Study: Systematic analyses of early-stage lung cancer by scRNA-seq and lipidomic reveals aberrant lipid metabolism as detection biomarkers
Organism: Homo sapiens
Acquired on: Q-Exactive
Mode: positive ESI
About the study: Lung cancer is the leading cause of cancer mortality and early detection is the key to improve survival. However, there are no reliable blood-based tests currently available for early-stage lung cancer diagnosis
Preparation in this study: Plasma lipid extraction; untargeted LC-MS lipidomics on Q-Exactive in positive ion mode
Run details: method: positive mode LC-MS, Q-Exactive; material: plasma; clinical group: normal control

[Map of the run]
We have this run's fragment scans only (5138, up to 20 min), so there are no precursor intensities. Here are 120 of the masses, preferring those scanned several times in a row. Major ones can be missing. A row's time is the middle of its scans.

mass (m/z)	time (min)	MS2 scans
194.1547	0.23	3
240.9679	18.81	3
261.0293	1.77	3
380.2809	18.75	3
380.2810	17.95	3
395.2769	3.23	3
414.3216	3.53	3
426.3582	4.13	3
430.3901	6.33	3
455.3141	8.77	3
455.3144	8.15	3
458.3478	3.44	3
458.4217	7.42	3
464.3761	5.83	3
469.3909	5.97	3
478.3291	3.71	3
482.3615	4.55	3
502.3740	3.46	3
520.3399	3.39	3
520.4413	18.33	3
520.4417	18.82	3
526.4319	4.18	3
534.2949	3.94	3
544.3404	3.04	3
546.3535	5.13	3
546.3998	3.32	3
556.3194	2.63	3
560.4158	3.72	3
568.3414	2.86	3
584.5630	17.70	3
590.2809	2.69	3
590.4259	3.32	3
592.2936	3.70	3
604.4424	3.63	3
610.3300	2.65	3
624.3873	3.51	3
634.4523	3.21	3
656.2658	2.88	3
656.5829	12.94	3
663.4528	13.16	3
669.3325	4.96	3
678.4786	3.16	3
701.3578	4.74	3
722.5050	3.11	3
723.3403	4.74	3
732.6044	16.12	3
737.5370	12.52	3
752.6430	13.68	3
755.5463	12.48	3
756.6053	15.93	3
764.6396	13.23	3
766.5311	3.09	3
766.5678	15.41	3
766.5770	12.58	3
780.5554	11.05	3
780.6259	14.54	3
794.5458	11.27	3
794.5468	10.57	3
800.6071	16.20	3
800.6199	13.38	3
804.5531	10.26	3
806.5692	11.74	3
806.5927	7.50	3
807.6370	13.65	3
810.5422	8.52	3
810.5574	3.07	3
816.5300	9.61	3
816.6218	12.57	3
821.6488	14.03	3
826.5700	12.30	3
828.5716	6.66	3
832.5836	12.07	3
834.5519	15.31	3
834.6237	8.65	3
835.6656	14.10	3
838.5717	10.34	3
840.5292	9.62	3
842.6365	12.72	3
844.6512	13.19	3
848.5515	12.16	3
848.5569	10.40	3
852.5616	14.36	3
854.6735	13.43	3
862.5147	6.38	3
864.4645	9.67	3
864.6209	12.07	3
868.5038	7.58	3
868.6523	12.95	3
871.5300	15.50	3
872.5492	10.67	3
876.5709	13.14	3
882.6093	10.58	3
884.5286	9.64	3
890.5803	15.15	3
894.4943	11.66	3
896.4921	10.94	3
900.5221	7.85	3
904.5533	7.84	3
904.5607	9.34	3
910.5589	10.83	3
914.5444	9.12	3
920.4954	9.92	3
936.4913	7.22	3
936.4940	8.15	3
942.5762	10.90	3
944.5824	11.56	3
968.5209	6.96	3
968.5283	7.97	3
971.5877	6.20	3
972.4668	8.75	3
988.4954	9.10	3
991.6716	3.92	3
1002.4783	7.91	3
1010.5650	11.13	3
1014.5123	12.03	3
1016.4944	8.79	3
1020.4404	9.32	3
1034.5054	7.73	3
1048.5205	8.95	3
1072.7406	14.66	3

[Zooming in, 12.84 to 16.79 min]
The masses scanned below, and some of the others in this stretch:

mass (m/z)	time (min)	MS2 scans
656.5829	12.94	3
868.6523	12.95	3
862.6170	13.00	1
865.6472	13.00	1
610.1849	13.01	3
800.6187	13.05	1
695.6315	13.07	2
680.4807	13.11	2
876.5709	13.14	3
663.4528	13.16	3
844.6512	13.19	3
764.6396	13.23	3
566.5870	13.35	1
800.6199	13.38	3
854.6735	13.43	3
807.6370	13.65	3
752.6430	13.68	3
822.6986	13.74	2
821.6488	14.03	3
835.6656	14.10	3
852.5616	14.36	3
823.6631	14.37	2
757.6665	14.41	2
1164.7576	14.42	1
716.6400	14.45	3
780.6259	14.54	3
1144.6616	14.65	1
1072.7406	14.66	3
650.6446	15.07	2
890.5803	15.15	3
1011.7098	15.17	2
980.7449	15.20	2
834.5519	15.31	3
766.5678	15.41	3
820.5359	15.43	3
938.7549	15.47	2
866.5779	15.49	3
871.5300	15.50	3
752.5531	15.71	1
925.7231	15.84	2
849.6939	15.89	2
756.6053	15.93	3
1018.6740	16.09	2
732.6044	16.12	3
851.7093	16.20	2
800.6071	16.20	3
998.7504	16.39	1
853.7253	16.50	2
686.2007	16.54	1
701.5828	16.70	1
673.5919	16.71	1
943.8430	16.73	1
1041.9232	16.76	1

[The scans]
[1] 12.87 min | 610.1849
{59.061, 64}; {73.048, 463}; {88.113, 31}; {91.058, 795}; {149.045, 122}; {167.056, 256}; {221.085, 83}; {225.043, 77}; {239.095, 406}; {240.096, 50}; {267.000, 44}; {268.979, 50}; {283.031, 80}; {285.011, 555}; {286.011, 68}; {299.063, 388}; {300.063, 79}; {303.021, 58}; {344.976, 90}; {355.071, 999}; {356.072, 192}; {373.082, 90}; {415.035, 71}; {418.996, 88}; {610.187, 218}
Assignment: Likely siloxane background ion.

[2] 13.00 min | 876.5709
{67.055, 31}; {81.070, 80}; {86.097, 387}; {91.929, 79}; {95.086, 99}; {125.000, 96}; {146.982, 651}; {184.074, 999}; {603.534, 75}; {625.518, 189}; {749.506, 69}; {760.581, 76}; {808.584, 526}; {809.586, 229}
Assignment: Fragments with one fitting formula: 95.086 C7H11+, 86.097 C5H12N+, 81.070 C6H9+.

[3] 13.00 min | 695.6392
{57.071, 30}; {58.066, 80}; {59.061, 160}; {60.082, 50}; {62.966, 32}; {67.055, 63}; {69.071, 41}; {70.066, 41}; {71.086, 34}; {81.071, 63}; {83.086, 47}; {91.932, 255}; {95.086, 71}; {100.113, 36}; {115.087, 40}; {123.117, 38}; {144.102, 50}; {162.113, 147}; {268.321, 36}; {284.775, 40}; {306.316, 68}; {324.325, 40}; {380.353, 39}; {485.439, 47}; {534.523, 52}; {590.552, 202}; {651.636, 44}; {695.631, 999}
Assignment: Fragments with one fitting formula: 123.117 C9H15+, 115.087 C5H11N2O+, 100.113 C6H14N+, 95.086 C7H11+, 83.086 C6H11+, 81.071 C6H9+, 71.086 C5H11+, 70.066 C4H8N+, 69.071 C5H9+, 67.055 C5H7+, 60.082 C3H10N+, 59.061 C2H7N2+, 58.066 C3H8N+, 57.071 C4H9+. Often a marker: 70.066 (proline immonium); isomers are possible.

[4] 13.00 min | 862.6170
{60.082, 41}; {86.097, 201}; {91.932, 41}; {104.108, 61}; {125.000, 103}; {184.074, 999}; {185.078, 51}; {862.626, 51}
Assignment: Fragments with one fitting formula: 104.108 C5H14NO+, 86.097 C5H12N+.

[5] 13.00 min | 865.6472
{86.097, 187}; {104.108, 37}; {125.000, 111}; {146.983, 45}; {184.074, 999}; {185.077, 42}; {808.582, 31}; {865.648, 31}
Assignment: Tentative composition C49H90N2O8P+. Another ion of the same compound would help confirm this.
Peaks: 86.097: C5H12N+ | 125.000: C2H6O4P+ | 184.074: C5H15NO4P+ | 865.648: C49H90N2O8P+ precursor

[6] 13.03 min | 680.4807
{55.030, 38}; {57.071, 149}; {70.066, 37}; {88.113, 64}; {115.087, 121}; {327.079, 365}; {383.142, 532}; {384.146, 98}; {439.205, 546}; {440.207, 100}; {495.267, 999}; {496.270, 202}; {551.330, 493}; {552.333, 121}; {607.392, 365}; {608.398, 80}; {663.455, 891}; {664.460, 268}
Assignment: Likely Tris(2,4-di-tert-butylphenyl)phosphate, CC(C)(C)c1ccc(OP(=O)(Oc2ccc(C(C)(C)C)cc2C(C)(C)C)Oc2ccc(C(C)(C)C)cc2C(C)(C)C)c(C(C)(C)C)c1 (C42H63O4P, [M+NH4]+).
Structure candidates for C42H63O4P [M+NH4]+, most likely first: Tris(2,4-di-tert-butylphenyl)phosphate, CC(C)(C)c1ccc(OP(=O)(Oc2ccc(C(C)(C)C)cc2C(C)(C)C)Oc2ccc(C(C)(C)C)cc2C(C)(C)C)c(C(C)(C)C)c1 (85%) | not listed (15%)
Peaks: 57.071: C4H9+ | 327.079: C18H16O4P+ | 383.142: C22H24O4P+ | 439.205: C26H32O4P+ | 495.267: C30H40O4P+ (loss of C12H27N) | 551.330: C34H48O4P+ (loss of C8H19N) | 607.392: C38H56O4P+ (loss of C4H11N) | 663.455: C42H64O4P+ (loss of NH3)

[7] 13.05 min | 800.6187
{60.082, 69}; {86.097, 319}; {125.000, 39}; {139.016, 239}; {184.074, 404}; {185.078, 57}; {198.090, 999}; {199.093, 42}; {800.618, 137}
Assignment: [M]+ of C45H87NO8P; a weak lead is CCCCCCCCC=CCCCCCCCC(=O)OCC(COP(=O)(OC)OCC[N+](C)(C)C)OC(=O)CCCCCCCC=CCCCCCCCC or something close to it.
Peaks: 60.082: C3H10N+ | 86.097: C5H12N+ | 139.016: C3H8O4P+ | 184.074: C5H15NO4P+ | 198.090: C6H17NO4P+ | 800.618: C45H87NO8P+ precursor

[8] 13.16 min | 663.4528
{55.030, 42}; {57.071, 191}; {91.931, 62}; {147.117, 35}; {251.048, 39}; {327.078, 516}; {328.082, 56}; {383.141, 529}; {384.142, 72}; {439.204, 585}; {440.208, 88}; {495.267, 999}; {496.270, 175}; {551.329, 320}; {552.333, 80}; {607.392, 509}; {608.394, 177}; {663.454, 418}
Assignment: Elutes with scan 6, and together they fit one molecule, C42H63O4P, as [M+NH4]+ there and [M+H]+ here. Tris(2,4-di-tert-butylphenyl)phosphate, C42H63O4P, [M+H]+, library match (level 2). SMILES c1(OP(=O)(Oc2ccc(C(C)(C)C)cc2C(C)(C)C)Oc2ccc(C(C)(C)C)cc2C(C)(C)C)ccc(C(C)(C)C)cc1C(C)(C)C.
Peaks: 327.078: C18H16O4P+ | 383.141: C22H24O4P+ | 439.204: C26H32O4P+ | 495.267: C30H40O4P+ (loss of C12H24) | 551.329: C34H48O4P+ (loss of C8H16) | 607.392: C38H56O4P+ (loss of C4H8) | 663.454: C42H64O4P+ precursor

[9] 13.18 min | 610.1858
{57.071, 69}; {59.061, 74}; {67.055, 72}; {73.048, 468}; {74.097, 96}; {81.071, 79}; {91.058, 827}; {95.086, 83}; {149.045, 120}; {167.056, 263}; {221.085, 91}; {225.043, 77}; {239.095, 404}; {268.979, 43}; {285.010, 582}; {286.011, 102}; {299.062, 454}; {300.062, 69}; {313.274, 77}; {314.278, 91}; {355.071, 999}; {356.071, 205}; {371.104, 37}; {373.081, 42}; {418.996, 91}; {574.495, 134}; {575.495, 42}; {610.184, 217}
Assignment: Likely siloxane background ion.

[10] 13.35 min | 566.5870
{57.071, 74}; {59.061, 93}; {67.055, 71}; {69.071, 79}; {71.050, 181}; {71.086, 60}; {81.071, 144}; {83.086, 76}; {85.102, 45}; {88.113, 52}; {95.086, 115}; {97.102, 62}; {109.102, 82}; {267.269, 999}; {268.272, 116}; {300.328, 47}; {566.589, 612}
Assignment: Tentative formulas, best first: C37H76NO2+, score 0.63. If right, neutral C37H75NO2, [M+H]+. If C37H76NO2+: fragments: 300.328 C19H42NO+, 267.269 C18H35O+, 109.102 C8H13+, 97.102 C7H13+, 95.086 C7H11+, 88.113 C5H14N+, 85.102 C6H13+, 83.086 C6H11+, 81.071 C6H9+, 71.086 C5H11+, 71.050 C4H7O+, 69.071 C5H9+, 67.055 C5H7+, 57.071 C4H9+.

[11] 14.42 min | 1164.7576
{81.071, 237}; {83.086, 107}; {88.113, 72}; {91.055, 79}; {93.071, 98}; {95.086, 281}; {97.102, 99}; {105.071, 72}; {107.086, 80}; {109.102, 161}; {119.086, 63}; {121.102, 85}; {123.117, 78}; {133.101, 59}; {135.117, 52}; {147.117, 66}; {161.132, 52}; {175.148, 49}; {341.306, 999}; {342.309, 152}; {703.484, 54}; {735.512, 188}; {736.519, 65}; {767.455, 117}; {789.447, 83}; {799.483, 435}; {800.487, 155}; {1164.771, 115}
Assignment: Fragments with one fitting formula: 147.117 C11H15+, 135.117 C10H15+, 123.117 C9H15+, 121.102 C9H13+, 119.086 C9H11+, 109.102 C8H13+, 107.086 C8H11+, 105.071 C8H9+, 97.102 C7H13+, 95.086 C7H11+, 93.071 C7H9+, 91.055 C7H7+, 88.113 C5H14N+, 83.086 C6H11+, 81.071 C6H9+.

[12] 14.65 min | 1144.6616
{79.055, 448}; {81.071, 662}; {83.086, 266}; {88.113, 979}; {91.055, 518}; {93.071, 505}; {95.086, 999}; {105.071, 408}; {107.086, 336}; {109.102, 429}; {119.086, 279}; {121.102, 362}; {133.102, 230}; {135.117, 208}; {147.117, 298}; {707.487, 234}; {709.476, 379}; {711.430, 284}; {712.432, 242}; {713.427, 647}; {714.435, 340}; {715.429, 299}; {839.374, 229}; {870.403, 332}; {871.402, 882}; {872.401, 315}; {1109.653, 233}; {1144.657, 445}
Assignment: Fragments with one fitting formula: 147.117 C11H15+, 133.102 C10H13+, 121.102 C9H13+, 119.086 C9H11+, 109.102 C8H13+, 107.086 C8H11+, 105.071 C8H9+, 95.086 C7H11+, 93.071 C7H9+, 91.055 C7H7+, 88.113 C5H14N+, 83.086 C6H11+, 81.071 C6H9+, 79.055 C6H7+. Often a marker: 91.055 (benzyl or tropylium); isomers are possible.

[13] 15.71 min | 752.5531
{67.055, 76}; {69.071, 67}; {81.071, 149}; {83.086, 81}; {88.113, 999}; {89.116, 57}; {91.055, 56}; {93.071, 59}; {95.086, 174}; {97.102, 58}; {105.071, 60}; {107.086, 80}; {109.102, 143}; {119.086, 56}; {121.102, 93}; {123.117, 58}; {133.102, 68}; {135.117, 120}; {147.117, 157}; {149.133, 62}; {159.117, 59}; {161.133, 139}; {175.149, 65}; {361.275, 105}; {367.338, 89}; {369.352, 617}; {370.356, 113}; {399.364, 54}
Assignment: Fragments with one fitting formula: 135.117 C10H15+, 133.102 C10H13+, 123.117 C9H15+, 121.102 C9H13+, 119.086 C9H11+, 109.102 C8H13+, 107.086 C8H11+, 105.071 C8H9+, 97.102 C7H13+, 95.086 C7H11+, 93.071 C7H9+, 91.055 C7H7+, 88.113 C5H14N+, 83.086 C6H11+, 81.071 C6H9+, 69.071 C5H9+, 67.055 C5H7+. Tentative formulas, best first: C39H78NO12+, score 0.09.

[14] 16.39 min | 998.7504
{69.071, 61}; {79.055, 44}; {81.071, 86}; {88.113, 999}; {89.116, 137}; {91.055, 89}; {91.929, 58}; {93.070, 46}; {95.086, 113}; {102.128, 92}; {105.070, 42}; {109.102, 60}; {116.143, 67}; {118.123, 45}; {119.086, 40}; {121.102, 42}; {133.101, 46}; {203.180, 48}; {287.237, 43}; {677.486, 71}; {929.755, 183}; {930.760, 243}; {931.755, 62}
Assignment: Fragments with one fitting formula: 116.143 C7H18N+, 109.102 C8H13+, 102.128 C6H16N+, 95.086 C7H11+, 91.055 C7H7+, 88.113 C5H14N+, 81.071 C6H9+, 69.071 C5H9+.

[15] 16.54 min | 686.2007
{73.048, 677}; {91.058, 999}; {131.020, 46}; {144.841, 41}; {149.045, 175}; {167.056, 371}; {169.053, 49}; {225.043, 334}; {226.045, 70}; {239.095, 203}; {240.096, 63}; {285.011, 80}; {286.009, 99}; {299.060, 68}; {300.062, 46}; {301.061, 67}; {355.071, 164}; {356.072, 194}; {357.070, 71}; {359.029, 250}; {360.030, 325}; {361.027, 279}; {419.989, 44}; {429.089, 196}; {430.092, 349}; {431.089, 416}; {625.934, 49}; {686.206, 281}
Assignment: Likely siloxane background ion.

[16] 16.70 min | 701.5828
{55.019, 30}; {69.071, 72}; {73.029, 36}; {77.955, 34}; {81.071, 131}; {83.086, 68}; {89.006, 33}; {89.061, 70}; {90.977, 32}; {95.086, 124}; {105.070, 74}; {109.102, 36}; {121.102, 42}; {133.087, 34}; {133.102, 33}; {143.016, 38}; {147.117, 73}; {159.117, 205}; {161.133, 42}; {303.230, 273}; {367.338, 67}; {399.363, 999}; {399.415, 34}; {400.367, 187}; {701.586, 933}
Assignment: Tentative composition C46H78NaO3+.
Peaks: 69.071: C5H9+ | 81.071: C6H9+ | 83.086: C6H11+ | 95.086: C7H11+ | 105.070: C8H9+ | 121.102: C9H13+ | 147.117: C11H15+ | 159.117: C12H15+ | 161.133: C12H17+ | 303.230: C18H32NaO2+ | 701.586: C46H78NaO3+ precursor

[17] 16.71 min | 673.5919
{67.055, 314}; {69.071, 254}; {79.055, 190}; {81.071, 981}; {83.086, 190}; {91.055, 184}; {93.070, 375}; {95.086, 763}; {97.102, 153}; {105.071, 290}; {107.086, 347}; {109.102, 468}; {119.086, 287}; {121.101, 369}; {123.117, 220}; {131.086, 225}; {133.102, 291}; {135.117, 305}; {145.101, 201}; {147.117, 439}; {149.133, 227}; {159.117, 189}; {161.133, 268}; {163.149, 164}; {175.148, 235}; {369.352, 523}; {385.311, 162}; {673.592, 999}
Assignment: Likely the lipid CE 20:4 (C47H76O2, [M+H]+).
Peaks: 67.055: C5H7+ | 69.071: C5H9+ | 79.055: C6H7+ | 81.071: C6H9+ | 83.086: C6H11+ | 91.055: C7H7+ | 93.070: C7H9+ | 95.086: C7H11+ | 97.102: C7H13+ | 105.071: C8H9+ | 107.086: C8H11+ | 109.102: C8H13+ | 119.086: C9H11+ | 121.101: C9H13+ | 123.117: C9H15+ | 131.086: C10H11+ | 133.102: C10H13+ | 135.117: C10H15+ | 145.101: C11H13+ | 147.117: C11H15+ | 149.133: C11H17+ | 159.117: C12H15+ | 161.133: C12H17+ | 163.149: C12H19+ | 175.148: C13H19+ | 369.352: C27H45+ | 385.311: C26H41O2+ | 673.592: C47H77O2+ precursor

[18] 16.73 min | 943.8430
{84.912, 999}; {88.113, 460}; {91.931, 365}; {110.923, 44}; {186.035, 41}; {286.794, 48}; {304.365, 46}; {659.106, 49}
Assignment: Tentative composition C59H111N2O6+. Another ion of the same compound would help confirm this. Some main peaks are unassigned, so the spectrum may be mixed.

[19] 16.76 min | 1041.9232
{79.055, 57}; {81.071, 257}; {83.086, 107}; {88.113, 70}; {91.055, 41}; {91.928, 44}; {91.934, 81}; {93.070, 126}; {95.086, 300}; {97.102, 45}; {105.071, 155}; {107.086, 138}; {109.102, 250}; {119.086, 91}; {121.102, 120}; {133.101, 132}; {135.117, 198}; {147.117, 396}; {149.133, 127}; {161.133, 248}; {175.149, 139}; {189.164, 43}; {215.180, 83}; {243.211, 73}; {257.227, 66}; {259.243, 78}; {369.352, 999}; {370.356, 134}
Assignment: Fragments with one fitting formula: 135.117 C10H15+, 121.102 C9H13+, 119.086 C9H11+, 109.102 C8H13+, 107.086 C8H11+, 105.071 C8H9+, 95.086 C7H11+, 93.070 C7H9+, 88.113 C5H14N+, 83.086 C6H11+, 81.071 C6H9+, 79.055 C6H7+.

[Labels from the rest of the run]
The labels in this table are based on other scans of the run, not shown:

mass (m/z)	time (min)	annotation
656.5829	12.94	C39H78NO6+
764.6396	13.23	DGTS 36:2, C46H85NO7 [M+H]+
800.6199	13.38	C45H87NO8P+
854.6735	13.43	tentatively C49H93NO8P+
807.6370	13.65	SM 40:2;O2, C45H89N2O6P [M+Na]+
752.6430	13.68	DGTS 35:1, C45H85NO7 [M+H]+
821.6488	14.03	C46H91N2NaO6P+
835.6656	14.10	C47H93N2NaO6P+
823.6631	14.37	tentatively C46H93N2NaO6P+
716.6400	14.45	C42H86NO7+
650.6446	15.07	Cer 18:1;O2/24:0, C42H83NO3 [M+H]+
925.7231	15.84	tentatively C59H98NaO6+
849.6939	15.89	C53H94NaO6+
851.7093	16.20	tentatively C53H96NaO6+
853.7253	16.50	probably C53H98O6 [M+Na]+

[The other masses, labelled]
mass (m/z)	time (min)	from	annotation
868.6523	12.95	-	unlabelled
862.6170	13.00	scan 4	unlabelled
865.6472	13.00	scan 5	tentatively C49H90N2O8P+
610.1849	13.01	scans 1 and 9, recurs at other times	probably a siloxane background ion (perhaps background, or a peak's tail)
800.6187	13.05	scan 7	tentatively CCCCCCCCC=CCCCCCCCC(=O)OCC(COP(=O)(OC)OCC[N+](C)(C)C)OC(=O)CCCCCCCC=CCCCCCCCC or an isomer, C45H87NO8P [M]+
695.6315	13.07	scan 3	unlabelled
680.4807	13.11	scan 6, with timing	probably [M+NH4]+ of the molecule that gives 663.4528 (putatively Tris(2,4-di-tert-butylphenyl)phosphate), usually a lab contaminant
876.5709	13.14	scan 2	unlabelled
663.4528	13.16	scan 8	putatively Tris(2,4-di-tert-butylphenyl)phosphate, C42H63O4P [M+H]+, usually a lab contaminant
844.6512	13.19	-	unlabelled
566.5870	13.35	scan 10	unlabelled
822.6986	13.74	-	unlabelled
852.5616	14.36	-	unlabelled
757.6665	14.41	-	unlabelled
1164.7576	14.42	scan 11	unlabelled
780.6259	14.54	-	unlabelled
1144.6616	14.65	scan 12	unlabelled
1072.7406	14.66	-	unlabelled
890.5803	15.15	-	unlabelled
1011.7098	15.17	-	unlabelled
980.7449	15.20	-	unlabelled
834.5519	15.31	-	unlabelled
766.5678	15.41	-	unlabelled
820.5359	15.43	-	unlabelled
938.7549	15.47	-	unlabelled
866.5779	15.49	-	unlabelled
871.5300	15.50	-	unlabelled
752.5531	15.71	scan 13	unlabelled
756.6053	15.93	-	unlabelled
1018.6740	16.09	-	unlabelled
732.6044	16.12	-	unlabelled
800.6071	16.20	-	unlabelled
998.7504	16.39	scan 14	unlabelled
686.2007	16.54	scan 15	probably a siloxane background ion
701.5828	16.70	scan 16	tentatively C46H78NaO3+
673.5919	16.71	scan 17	likely CE 20:4, C47H76O2 [M+H]+
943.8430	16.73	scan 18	tentatively C59H111N2O6+ (the spectrum may be mixed)
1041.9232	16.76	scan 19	unlabelled

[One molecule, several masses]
- At 13.16 min, 2 masses probably come from one molecule, putatively Tris(2,4-di-tert-butylphenyl)phosphate (C42H63O4P), usually a lab contaminant: 663.4528 [M+H]+ and 680.4807 [M+NH4]+.